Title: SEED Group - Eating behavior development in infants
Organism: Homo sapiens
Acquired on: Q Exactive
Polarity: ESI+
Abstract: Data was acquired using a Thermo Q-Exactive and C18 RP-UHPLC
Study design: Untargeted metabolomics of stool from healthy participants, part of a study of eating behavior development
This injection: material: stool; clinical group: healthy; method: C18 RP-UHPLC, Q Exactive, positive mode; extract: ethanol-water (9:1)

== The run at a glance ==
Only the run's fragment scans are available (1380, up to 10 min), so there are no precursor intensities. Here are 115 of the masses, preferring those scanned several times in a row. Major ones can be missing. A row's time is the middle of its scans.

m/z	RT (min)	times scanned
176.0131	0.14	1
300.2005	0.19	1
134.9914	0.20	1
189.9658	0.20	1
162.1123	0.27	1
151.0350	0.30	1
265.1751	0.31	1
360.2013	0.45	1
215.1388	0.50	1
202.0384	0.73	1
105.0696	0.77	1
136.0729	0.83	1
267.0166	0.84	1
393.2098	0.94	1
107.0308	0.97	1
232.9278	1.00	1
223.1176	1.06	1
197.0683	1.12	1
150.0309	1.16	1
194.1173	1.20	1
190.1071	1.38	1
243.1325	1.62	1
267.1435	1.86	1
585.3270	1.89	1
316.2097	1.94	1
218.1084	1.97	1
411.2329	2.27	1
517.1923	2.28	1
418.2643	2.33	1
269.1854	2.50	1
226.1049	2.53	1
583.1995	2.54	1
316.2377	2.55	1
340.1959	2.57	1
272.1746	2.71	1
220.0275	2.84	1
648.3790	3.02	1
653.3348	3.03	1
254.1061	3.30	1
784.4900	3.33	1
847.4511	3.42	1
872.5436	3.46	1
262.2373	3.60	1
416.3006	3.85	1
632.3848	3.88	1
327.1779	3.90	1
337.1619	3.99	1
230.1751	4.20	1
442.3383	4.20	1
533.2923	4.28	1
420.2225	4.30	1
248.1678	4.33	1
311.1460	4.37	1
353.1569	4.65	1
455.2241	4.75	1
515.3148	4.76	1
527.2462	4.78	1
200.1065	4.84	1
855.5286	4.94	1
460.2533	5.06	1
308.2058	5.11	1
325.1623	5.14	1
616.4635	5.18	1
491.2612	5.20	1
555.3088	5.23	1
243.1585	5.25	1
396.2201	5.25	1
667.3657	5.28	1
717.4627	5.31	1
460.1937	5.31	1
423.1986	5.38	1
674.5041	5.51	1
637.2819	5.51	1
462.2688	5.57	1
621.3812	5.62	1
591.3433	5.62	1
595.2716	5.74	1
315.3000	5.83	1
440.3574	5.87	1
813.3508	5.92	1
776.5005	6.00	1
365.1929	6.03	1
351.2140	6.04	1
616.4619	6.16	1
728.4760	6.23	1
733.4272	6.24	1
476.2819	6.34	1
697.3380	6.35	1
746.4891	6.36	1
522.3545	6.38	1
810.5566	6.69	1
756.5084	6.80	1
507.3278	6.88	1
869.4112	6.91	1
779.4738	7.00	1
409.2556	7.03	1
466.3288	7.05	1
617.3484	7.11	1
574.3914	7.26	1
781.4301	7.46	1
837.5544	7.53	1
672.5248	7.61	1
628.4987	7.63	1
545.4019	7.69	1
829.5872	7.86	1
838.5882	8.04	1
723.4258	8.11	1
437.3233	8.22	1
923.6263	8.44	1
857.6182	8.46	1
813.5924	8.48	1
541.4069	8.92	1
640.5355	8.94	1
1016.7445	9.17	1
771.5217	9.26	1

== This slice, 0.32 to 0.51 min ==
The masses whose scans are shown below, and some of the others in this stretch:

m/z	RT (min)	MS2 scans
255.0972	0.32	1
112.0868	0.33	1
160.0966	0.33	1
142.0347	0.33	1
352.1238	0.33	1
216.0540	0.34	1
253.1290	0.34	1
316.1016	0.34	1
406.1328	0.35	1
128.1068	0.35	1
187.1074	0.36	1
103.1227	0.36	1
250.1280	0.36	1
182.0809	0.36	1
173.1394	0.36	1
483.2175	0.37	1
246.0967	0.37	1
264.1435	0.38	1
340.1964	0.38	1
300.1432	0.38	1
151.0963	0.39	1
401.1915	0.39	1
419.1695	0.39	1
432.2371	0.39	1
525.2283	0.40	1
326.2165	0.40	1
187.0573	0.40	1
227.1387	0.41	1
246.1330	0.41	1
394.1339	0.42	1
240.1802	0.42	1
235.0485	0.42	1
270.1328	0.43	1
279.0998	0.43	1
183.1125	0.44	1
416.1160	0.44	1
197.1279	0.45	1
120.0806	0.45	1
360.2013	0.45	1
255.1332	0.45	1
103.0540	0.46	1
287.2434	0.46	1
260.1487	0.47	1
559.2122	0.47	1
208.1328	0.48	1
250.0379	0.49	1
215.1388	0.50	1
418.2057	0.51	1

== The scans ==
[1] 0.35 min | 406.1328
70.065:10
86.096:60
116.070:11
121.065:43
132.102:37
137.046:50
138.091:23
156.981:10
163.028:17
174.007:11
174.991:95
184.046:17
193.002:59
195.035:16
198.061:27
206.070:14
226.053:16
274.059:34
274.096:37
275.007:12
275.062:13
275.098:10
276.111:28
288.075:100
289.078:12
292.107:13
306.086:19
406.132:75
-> By mass alone: 138.091 C8H12NO+, 137.046 C5H5N4O+, 132.102 C6H14NO2+, 121.065 C8H9O+, 116.070 C5H10NO2+, 86.096 C5H12N+, 70.065 C4H8N+. Possible markers: 86.096 (leucine or isoleucine immonium).

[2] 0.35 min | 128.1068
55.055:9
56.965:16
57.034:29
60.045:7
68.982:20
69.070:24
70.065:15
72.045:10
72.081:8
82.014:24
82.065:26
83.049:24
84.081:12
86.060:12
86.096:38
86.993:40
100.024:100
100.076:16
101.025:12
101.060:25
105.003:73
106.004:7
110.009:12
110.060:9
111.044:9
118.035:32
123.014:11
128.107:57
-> Ion formula probably C7H14NO+.

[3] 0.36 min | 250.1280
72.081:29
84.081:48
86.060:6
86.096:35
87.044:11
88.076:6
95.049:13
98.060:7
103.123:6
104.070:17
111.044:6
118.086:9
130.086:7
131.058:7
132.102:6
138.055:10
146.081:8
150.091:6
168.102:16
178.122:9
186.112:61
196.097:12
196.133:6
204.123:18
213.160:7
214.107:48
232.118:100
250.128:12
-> C10H20NO6+; most likely C10H19NO6 as [M+H]+. No structure assigned.
Fragment ions: 250.128 = C10H20NO6+ precursor; 232.118 = C10H18NO5+; 214.107 = C10H16NO4+; 204.123 = C9H18NO4+; 196.097 = C10H14NO3+; 186.112 = C9H16NO3+; 168.102 = C9H14NO2+; 150.091 = C9H12NO+; 146.081 = C6H12NO3+; 138.055 = C7H8NO2+; 132.102 = C6H14NO2+; 130.086 = C6H12NO2+; 118.086 = C5H12NO2+; 111.044 = C6H7O2+; 104.070 = C4H10NO2+; 98.060 = C5H8NO+; 95.049 = C6H7O+; 88.076 = C4H10NO+; 87.044 = C4H7O2+; 86.096 = C5H12N+; 86.060 = C4H8NO+; 84.081 = C5H10N+; 72.081 = C4H10N+

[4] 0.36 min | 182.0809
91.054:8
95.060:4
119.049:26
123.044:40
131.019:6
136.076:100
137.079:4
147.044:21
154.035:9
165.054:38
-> [M+H]+, C9H11NO3, NC(Cc1ccc(O)cc1)C(=O)O, Tyrosine [level 2].
Fragment ions: 165.054 = C9H9O3+; 147.044 = C9H7O2+; 136.076 = C8H10NO+; 123.044 = C7H7O2+; 119.049 = C8H7O+; 91.054 = C7H7+

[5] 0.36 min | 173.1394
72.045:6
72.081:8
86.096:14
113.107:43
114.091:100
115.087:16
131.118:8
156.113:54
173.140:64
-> Level 2: Acetylagmatine | C7H16N4O | [M+H]+ | CC(=O)NCCCCN=C(N)N.
Fragment ions: 173.140 = C7H17N4O+ precursor; 156.113 = C7H14N3O+; 131.118 = C6H15N2O+; 115.087 = C5H11N2O+; 114.091 = C6H12NO+; 113.107 = C6H13N2+

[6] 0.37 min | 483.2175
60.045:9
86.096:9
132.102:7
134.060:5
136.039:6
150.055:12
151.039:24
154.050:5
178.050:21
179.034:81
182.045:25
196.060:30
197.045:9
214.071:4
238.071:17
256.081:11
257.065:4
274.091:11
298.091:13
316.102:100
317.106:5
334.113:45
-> By mass alone: 132.102 C6H14NO2+, 86.096 C5H12N+, 60.045 C2H6NO+.

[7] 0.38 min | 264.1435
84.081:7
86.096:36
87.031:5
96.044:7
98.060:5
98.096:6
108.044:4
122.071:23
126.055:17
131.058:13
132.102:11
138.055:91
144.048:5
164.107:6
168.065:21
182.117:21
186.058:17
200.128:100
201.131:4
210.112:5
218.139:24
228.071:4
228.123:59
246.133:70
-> C11H22NO6+; most likely C11H21NO6 as [M+H]+. No structure assigned.
Candidates for C11H21NO6 [M+H]+, with the chance of each: CC(C)CC(NC(C=O)C(O)C(O)CO)C(=O)O (in silico): 0.07; CC(C)CC(NCC(=O)C(O)C(O)CO)C(=O)O: 0.04; not listed: 0.89
Fragment ions: 246.133 = C11H20NO5+; 228.123 = C11H18NO4+; 218.139 = C10H20NO4+; 210.112 = C11H16NO3+; 200.128 = C10H18NO3+; 182.117 = C10H16NO2+; 168.065 = C8H10NO3+; 164.107 = C10H14NO+; 138.055 = C7H8NO2+; 132.102 = C6H14NO2+; 126.055 = C6H8NO2+; 108.044 = C6H6NO+; 98.096 = C6H12N+; 98.060 = C5H8NO+; 96.044 = C5H6NO+; 86.096 = C5H12N+; 84.081 = C5H10N+

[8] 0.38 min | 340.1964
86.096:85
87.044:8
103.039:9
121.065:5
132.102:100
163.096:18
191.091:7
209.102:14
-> Ion formula probably C14H30NO8+.
Fragment ions: 209.102 = C8H17O6+; 191.091 = C8H15O5+; 163.096 = C7H15O4+; 132.102 = C6H14NO2+; 121.065 = C8H9O+; 103.039 = C4H7O3+; 87.044 = C4H7O2+; 86.096 = C5H12N+

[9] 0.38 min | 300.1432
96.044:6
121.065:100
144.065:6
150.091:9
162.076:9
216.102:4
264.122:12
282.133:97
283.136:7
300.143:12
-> C14H22NO6+; most likely C14H21NO6 as [M+H]+. No structure assigned.
Candidates for C14H21NO6 [M+H]+, with the chance of each: Oc1ccc(CCNCC2(O)OCC(O)C(O)C2O)cc1 (in silico): 0.06; OCC1OC(O)(CNCCc2ccc(O)cc2)C(O)C1O (in silico): 0.05; not listed: 0.89
Fragment ions: 300.143 = C14H22NO6+ precursor; 282.133 = C14H20NO5+; 264.122 = C14H18NO4+; 216.102 = C13H14NO2+; 162.076 = C6H12NO4+; 150.091 = C9H12NO+; 144.065 = C6H10NO3+; 121.065 = C8H9O+; 96.044 = C5H6NO+

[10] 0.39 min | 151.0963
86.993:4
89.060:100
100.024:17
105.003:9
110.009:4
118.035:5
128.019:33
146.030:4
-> Likely Triethylene glycol, OCCOCCOCCO (C6H14O4, [M+H]+). Class: Organooxygen compounds.
Candidates for C6H14O4 [M+H]+, with the chance of each: Triethylene glycol, OCCOCCOCCO: 0.79; not listed: 0.21
Fragment ions: 89.060 = C4H9O2+

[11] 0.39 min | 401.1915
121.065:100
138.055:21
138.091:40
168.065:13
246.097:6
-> Ranked ion formulas (unconfirmed): C18H29N2O8+ 0.75. Assuming C18H29N2O8+: fragments: 246.097 C10H16NO6+, 168.065 C8H10NO3+, 138.091 C8H12NO+, 138.055 C7H8NO2+, 121.065 C8H9O+.

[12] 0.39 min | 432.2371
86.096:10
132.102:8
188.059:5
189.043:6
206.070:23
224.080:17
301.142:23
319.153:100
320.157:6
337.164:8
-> By mass alone: 132.102 C6H14NO2+, 86.096 C5H12N+.

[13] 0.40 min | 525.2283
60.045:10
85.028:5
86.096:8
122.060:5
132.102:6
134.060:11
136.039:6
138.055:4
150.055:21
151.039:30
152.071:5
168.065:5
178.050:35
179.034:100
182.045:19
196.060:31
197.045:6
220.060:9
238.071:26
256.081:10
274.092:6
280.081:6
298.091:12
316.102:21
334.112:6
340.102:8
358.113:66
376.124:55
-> By mass alone: 132.102 C6H14NO2+, 86.096 C5H12N+, 60.045 C2H6NO+.

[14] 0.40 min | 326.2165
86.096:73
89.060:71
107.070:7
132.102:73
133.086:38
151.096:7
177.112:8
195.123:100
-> Ion formula probably C14H32NO7+. Another ion of the same compound would help confirm this.
Fragment ions: 195.123 = C8H19O5+; 177.112 = C8H17O4+; 151.096 = C6H15O4+; 132.102 = C6H14NO2+; 107.070 = C4H11O3+; 89.060 = C4H9O2+; 86.096 = C5H12N+

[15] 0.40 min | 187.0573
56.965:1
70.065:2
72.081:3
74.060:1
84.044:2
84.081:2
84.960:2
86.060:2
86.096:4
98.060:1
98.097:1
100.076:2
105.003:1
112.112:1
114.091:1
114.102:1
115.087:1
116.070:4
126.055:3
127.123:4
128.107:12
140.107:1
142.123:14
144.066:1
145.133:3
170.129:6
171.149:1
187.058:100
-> By mass alone: 84.044 C4H6NO+.

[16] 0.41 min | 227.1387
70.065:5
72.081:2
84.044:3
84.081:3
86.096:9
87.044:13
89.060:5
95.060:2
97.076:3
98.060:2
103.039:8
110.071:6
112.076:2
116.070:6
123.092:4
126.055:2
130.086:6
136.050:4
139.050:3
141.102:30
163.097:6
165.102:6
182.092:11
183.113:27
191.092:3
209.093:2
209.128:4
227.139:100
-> Composition C11H19N2O3+; not identified further.
Fragment ions: 227.139 = C11H19N2O3+ precursor; 209.128 = C11H17N2O2+; 183.113 = C9H15N2O2+; 165.102 = C9H13N2O+; 141.102 = C7H13N2O+; 139.050 = C6H7N2O2+; 130.086 = C6H12NO2+; 126.055 = C6H8NO2+; 123.092 = C7H11N2+; 116.070 = C5H10NO2+; 112.076 = C6H10NO+; 103.039 = C4H7O3+; 98.060 = C5H8NO+; 97.076 = C5H9N2+; 95.060 = C5H7N2+; 87.044 = C4H7O2+; 86.096 = C5H12N+; 84.081 = C5H10N+; 84.044 = C4H6NO+; 72.081 = C4H10N+; 70.065 = C4H8N+

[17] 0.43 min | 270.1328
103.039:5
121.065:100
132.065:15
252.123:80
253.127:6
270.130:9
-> C13H20NO5+; most likely C13H19NO5 as [M+H]+. No structure assigned.
Fragment ions: 270.130 = C13H20NO5+ precursor; 252.123 = C13H18NO4+; 132.065 = C5H10NO3+; 121.065 = C8H9O+; 103.039 = C4H7O3+

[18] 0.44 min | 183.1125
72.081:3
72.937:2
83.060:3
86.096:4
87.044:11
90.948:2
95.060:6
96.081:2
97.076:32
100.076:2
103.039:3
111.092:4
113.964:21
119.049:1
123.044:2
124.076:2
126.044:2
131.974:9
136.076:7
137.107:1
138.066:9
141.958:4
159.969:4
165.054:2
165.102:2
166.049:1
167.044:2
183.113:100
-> Composition C9H15N2O2+; not identified further.
Candidates for C9H14N2O2 [M]+, with the chance of each: 4-(2,3-dimethylimidazol-3-ium-1-yl)butanoate, Cc1n(CCCC(=O)[O-])cc[n+]1C: 0.18; not listed: 0.82
Fragment ions: 183.113 = C9H15N2O2+ precursor; 165.102 = C9H13N2O+; 137.107 = C8H13N2+; 136.076 = C8H10NO+; 124.076 = C7H10NO+; 123.044 = C7H7O2+; 119.049 = C8H7O+; 111.092 = C6H11N2+; 100.076 = C5H10NO+; 97.076 = C5H9N2+; 96.081 = C6H10N+; 95.060 = C5H7N2+; 87.044 = C4H7O2+; 86.096 = C5H12N+; 83.060 = C4H7N2+; 72.081 = C4H10N+

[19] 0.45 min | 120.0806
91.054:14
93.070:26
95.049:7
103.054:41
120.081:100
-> Composition C8H10N+; not identified further.
Fragment ions: 120.081 = C8H10N+ precursor; 103.054 = C8H7+; 93.070 = C7H9+; 91.054 = C7H7+

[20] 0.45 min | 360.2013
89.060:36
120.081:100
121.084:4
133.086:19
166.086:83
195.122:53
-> Level 4: C17H30NO7+.
Fragment ions: 195.122 = C8H19O5+; 166.086 = C9H12NO2+; 89.060 = C4H9O2+

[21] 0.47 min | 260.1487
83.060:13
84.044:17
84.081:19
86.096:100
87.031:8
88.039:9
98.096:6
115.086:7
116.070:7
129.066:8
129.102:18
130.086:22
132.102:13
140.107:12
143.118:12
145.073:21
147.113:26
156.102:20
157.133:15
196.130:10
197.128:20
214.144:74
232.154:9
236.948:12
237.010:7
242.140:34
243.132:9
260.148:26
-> Composition C12H22NO5+; not identified further. Class: Carboxylic acids and derivatives.
Fragment ions: 260.148 = C12H22NO5+ precursor; 232.154 = C11H22NO4+; 214.144 = C11H20NO3+; 156.102 = C8H14NO2+; 140.107 = C8H14NO+; 132.102 = C6H14NO2+; 130.086 = C6H12NO2+; 116.070 = C5H10NO2+; 98.096 = C6H12N+; 88.039 = C3H6NO2+; 86.096 = C5H12N+; 84.081 = C5H10N+; 84.044 = C4H6NO+

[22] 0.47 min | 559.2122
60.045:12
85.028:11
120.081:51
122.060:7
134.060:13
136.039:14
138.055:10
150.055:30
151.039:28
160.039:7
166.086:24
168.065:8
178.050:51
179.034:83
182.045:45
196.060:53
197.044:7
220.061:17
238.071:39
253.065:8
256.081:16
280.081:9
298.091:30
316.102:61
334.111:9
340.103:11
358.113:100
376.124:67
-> Ranked ion formulas (unconfirmed): C24H35N2O13+ 0.68. Assuming C24H35N2O13+: assigned ions: 376.124 C15H22NO10+, 358.113 C15H20NO9+, 340.103 C15H18NO8+, 316.102 C13H18NO8+, 298.091 C13H16NO7+, 280.081 C13H14NO6+, 256.081 C11H14NO6+, 238.071 C11H12NO5+, 220.061 C11H10NO4+, 197.044 C9H9O5+, 196.060 C9H10NO4+, 182.045 C8H8NO4+, 179.034 C9H7O4+, 178.050 C9H8NO3+, 168.065 C8H10NO3+, 166.086 C9H12NO2+, 160.039 C9H6NO2+, 151.039 C8H7O3+, 150.055 C8H8NO2+, 138.055 C7H8NO2+, 136.039 C7H6NO2+, 134.060 C8H8NO+, 122.060 C7H8NO+, 120.081 C8H10N+, 85.028 C4H5O2+, 60.045 C2H6NO+.

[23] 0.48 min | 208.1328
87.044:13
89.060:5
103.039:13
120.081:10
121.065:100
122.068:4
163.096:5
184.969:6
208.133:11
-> Composition C12H18NO2+; not identified further.
Fragment ions: 208.133 = C12H18NO2+ precursor; 121.065 = C8H9O+; 120.081 = C8H10N+; 87.044 = C4H7O2+

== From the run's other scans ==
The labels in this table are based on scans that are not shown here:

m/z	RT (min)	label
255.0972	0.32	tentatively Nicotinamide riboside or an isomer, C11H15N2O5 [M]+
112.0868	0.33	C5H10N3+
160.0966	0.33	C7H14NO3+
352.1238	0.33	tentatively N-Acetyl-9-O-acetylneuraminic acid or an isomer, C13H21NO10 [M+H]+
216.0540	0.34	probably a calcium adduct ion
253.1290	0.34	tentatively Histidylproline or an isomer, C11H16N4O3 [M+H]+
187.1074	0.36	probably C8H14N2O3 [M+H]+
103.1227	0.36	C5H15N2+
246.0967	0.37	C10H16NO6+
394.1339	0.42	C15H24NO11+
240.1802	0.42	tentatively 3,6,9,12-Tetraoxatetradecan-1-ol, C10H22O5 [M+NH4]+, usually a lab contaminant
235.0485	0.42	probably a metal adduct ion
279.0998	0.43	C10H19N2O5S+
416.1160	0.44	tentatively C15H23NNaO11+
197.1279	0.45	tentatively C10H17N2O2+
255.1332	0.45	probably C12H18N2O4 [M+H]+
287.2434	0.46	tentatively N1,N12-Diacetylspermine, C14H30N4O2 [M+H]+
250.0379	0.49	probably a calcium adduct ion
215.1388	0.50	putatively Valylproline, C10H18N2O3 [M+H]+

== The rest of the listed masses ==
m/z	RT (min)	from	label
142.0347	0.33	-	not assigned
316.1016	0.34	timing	probably [M+H-2H2O]+ of the molecule that gives 352.1238 (tentatively N-Acetyl-9-O-acetylneuraminic acid or an isomer)
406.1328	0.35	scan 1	not assigned
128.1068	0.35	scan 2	tentatively C7H14NO+
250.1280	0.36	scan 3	probably C10H19NO6 [M+H]+
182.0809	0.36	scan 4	putatively Tyrosine, C9H11NO3 [M+H]+
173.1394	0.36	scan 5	putatively Acetylagmatine, C7H16N4O [M+H]+
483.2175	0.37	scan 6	not assigned
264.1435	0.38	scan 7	probably C11H21NO6 [M+H]+
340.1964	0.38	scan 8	tentatively C14H30NO8+
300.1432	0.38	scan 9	probably C14H21NO6 [M+H]+
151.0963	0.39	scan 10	likely Triethylene glycol, C6H14O4 [M+H]+, usually a lab contaminant
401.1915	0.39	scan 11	not assigned
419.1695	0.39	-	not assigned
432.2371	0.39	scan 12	not assigned
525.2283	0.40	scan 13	not assigned
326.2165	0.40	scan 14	tentatively C14H32NO7+
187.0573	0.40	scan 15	not assigned
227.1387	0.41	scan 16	C11H19N2O3+
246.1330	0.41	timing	probably [M+H-H2O]+ of the molecule that gives 264.1435 (C11H21NO6)
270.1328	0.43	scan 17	probably C13H19NO5 [M+H]+
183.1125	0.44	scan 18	C9H15N2O2+
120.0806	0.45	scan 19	C8H10N+
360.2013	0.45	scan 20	C17H30NO7+
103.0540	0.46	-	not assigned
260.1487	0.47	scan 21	C12H22NO5+
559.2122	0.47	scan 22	not assigned
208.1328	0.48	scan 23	C12H18NO2+
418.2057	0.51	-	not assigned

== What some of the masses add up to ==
- At 0.33 min, 2 masses probably come from one molecule, tentatively N-Acetyl-9-O-acetylneuraminic acid or an isomer (C13H21NO10): 352.1238 [M+H]+ and 316.1016 [M+H-2H2O]+.
- At 0.38 min, 2 masses probably come from one molecule, C11H21NO6: 264.1435 [M+H]+ and 246.1330 [M+H-H2O]+.